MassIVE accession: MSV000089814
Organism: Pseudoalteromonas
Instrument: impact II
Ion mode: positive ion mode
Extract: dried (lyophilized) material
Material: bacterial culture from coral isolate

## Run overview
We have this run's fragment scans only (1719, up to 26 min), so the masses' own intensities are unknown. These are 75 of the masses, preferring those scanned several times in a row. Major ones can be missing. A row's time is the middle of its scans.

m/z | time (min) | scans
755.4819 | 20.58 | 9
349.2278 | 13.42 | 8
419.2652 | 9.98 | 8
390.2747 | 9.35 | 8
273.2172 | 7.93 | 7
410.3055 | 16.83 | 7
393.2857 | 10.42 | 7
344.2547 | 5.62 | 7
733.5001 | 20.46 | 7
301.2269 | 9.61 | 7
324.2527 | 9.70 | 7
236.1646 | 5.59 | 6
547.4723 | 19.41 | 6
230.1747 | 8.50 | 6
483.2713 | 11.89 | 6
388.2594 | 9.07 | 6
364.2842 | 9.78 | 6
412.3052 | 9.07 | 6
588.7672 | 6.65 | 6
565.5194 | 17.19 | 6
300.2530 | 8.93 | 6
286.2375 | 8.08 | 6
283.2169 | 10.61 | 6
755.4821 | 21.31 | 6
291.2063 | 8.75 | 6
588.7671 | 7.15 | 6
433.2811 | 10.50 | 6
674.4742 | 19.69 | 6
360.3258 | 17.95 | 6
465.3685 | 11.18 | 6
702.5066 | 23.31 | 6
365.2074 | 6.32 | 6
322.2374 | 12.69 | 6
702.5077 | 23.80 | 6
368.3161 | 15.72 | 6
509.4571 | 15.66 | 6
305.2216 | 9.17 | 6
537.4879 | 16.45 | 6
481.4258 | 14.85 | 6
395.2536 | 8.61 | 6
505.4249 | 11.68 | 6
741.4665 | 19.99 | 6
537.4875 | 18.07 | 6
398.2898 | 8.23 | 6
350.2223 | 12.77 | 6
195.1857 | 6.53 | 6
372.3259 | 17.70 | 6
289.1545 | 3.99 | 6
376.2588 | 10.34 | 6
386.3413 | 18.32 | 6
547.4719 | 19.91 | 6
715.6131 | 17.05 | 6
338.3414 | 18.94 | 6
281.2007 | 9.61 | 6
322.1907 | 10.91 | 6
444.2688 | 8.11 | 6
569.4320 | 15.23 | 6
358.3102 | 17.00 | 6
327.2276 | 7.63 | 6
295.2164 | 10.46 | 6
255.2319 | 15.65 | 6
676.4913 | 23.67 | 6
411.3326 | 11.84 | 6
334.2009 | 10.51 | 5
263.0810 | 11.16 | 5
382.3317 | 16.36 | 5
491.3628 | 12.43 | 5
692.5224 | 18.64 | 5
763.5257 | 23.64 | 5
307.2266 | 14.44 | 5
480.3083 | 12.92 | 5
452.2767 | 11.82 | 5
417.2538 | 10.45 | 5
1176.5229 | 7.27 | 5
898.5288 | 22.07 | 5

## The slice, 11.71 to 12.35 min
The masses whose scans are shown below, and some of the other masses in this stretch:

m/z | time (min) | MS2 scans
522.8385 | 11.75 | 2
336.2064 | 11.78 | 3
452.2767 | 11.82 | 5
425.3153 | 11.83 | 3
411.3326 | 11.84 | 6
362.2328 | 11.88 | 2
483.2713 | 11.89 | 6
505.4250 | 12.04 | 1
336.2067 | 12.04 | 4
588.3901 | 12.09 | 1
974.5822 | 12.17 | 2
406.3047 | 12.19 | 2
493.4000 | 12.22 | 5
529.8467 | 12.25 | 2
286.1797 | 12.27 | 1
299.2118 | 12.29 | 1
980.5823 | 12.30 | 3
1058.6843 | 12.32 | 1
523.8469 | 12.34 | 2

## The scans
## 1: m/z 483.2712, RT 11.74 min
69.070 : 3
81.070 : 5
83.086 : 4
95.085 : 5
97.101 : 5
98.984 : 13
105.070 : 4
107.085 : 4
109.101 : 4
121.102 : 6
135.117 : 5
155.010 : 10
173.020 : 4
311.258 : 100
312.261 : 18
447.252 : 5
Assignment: C22H44O9P+; most likely C22H43O9P as [M+H]+. No structure assigned. Likely class: Glycerophospholipids.
Peak assignments:
  81.070 C6H9+
  83.086 C6H11+
  95.085 C7H11+
  97.101 C7H13+
  98.984 H4O4P+
  107.085 C8H11+
  121.102 C9H13+
  135.117 C10H15+
  155.010 C3H8O5P+
  173.020 C3H10O6P+
  311.258 C19H35O3+
  447.252 C22H40O7P+ loss of 2 H2O

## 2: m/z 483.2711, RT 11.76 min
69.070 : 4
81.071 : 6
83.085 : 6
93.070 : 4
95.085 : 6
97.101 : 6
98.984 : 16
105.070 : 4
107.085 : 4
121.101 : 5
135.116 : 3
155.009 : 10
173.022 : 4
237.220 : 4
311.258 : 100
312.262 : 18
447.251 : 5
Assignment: C22H44O9P+; most likely C22H43O9P as [M+H]+. No structure assigned.
Peak assignments:
  83.085 C6H11+
  93.070 C7H9+
  95.085 C7H11+
  97.101 C7H13+
  98.984 H4O4P+
  105.070 C8H9+
  107.085 C8H11+
  121.101 C9H13+
  173.022 C3H10O6P+
  311.258 C19H35O3+
  447.251 C22H40O7P+ loss of 2 H2O

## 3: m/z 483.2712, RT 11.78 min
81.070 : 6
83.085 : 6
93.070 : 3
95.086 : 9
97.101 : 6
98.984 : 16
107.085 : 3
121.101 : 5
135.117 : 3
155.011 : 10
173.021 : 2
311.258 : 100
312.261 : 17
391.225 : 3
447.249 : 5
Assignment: C22H44O9P+; most likely C22H43O9P as [M+H]+. No structure assigned.
Peak assignments:
  81.070 C6H9+
  83.085 C6H11+
  95.086 C7H11+
  97.101 C7H13+
  98.984 H4O4P+
  121.101 C9H13+
  155.011 C3H8O5P+
  311.258 C19H35O3+
  447.249 C22H40O7P+ loss of 2 H2O

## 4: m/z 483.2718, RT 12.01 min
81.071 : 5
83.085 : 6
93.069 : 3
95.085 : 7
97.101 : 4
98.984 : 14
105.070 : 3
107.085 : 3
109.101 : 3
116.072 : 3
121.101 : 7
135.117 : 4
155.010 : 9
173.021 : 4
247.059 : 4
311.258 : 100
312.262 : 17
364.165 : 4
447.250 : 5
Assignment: C22H44O9P+; most likely C22H43O9P as [M+H]+. No structure assigned.
Peak assignments:
  83.085 C6H11+
  95.085 C7H11+
  97.101 C7H13+
  98.984 H4O4P+
  121.101 C9H13+
  155.010 C3H8O5P+
  311.258 C19H35O3+
  447.250 C22H40O7P+ loss of 2 H2O

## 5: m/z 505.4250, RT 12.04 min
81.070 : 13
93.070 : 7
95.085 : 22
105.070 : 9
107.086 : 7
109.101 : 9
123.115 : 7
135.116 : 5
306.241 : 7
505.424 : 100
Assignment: Composition C32H57O4+; not identified further.
Peak assignments:
  81.070 C6H9+
  93.070 C7H9+
  95.085 C7H11+
  105.070 C8H9+
  107.086 C8H11+
  109.101 C8H13+
  135.116 C10H15+
  505.424 precursor

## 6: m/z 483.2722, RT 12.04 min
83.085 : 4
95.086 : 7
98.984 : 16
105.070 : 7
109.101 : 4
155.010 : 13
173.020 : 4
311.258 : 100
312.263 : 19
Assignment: C22H44O9P+; most likely C22H43O9P as [M+H]+. No structure assigned. Likely class: Glycerophospholipids.
Peak assignments:
  83.085 C6H11+
  95.086 C7H11+
  98.984 H4O4P+
  105.070 C8H9+
  155.010 C3H8O5P+
  173.020 C3H10O6P+
  311.258 C19H35O3+

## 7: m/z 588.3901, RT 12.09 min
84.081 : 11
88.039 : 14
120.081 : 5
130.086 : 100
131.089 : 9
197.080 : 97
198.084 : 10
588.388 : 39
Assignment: Low-mass fragments fit 88.039 C3H6NO2+, 84.081 C5H10N+. No formula scored well. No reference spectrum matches.

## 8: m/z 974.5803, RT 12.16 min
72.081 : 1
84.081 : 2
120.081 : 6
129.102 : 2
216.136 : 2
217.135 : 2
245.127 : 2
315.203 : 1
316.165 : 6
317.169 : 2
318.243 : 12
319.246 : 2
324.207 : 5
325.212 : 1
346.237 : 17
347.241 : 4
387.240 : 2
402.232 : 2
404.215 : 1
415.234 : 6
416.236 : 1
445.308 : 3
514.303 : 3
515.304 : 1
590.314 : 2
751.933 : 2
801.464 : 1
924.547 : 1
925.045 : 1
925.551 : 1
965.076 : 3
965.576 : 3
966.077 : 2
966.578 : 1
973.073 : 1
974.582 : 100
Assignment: Low-mass fragments fit 129.102 C6H13N2O+, 120.081 C8H10N+, 84.081 C5H10N+, 72.081 C4H10N+. Often a marker: 120.081 (phenylalanine immonium); isomers are possible. No formula scored well. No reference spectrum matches.

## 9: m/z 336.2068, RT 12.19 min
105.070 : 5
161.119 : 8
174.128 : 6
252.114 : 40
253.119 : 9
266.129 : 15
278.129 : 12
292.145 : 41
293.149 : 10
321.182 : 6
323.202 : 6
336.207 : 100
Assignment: Formula C21H25N3O ([M+H]+), rings plus double bonds: 11. No structure assigned.
Peak assignments:
  105.070 C8H9+
  161.119 C11H15N+•
  174.128 C12H16N+
  252.114 C15H14N3O+ loss of C6H12
  266.129 C16H16N3O+ loss of C5H10
  278.129 C17H16N3O+ loss of C4H10
  292.145 C18H18N3O+ loss of C3H8
  321.182 C20H23N3O+•
  336.207 precursor

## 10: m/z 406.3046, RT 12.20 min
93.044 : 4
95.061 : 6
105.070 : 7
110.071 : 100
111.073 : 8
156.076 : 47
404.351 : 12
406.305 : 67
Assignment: C23H40N3O3+; most likely C23H39N3O3 as [M+H]+. No structure assigned.
Peak assignments:
  93.044 C5H5N2+
  95.061 C5H7N2+
  105.070 C8H9+
  110.071 C5H8N3+
  156.076 C6H10N3O2+
  406.305 precursor

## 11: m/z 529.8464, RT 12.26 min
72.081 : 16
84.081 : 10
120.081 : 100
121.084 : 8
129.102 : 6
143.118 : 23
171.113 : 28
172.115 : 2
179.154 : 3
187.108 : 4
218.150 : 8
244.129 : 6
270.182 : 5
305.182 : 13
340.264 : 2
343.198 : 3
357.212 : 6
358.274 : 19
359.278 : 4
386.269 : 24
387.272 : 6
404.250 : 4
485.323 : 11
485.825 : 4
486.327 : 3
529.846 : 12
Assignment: Low-mass fragments fit 120.081 C8H10N+, 84.081 C5H10N+, 72.081 C4H10N+. Often a marker: 120.081 (phenylalanine immonium); isomers are possible. No formula scored well. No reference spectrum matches.

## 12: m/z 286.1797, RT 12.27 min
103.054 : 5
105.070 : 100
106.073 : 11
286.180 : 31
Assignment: Best ion formula, uncertain: C18H24NO2+.
Peak assignments:
  103.054 C8H7+
  105.070 C8H9+
  286.180 precursor

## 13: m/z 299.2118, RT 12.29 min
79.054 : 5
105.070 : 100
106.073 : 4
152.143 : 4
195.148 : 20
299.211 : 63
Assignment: Candidate ion formulas, none certain: C19H27N2O+ 0.90. Top candidate: [M+H]+ of C19H26N2O. Under C19H27N2O+: fragment formulas: 195.148 C11H19N2O+, 152.143 C10H18N+, 105.070 C8H9+, 79.054 C6H7+. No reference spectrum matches.

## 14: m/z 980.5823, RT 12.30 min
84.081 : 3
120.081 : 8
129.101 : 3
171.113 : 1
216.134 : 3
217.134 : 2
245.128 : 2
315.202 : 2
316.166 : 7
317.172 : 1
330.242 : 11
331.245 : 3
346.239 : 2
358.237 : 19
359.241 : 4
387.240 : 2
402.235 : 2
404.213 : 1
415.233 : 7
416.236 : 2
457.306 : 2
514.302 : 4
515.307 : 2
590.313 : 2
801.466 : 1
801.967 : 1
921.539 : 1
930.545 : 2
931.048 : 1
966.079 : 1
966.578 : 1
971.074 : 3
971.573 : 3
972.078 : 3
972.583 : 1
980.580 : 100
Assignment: Low-mass fragments fit 120.081 C8H10N+, 84.081 C5H10N+. Often a marker: 120.081 (phenylalanine immonium); isomers are possible. No formula scored well. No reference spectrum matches.

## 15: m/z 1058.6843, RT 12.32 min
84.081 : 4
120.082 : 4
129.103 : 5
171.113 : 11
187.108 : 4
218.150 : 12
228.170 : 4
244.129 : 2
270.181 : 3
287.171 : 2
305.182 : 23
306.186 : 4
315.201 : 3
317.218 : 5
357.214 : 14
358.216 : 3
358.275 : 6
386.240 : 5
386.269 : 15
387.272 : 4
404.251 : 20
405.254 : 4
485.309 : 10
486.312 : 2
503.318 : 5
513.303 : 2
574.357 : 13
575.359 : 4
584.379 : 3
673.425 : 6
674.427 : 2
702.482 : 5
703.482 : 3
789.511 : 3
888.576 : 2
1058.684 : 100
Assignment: Low-mass fragments fit 129.103 C6H13N2O+, 120.082 C8H10N+, 84.081 C5H10N+. Often a marker: 120.082 (phenylalanine immonium), 84.081 (lysine or pipecolate immonium); isomers are possible. No formula scored well. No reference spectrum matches.

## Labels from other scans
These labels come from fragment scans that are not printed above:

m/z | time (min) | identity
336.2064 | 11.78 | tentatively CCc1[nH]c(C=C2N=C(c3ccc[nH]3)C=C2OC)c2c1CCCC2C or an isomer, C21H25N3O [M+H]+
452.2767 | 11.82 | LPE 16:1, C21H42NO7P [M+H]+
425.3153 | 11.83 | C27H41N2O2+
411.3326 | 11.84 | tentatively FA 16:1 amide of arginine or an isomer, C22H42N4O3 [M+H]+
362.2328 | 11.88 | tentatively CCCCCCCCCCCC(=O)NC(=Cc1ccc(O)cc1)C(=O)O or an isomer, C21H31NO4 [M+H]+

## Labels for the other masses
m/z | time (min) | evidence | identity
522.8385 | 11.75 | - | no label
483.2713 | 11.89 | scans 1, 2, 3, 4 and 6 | probably C22H43O9P [M+H]+
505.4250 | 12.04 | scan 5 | C32H57O4+
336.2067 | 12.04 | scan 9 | probably C21H25N3O [M+H]+
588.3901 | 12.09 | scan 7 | no label
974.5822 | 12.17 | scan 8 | no label
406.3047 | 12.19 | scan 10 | probably C23H39N3O3 [M+H]+
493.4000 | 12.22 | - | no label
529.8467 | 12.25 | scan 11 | no label
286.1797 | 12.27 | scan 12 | tentatively C18H24NO2+
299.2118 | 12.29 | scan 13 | no label
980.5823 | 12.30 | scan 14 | no label
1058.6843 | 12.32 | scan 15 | no label
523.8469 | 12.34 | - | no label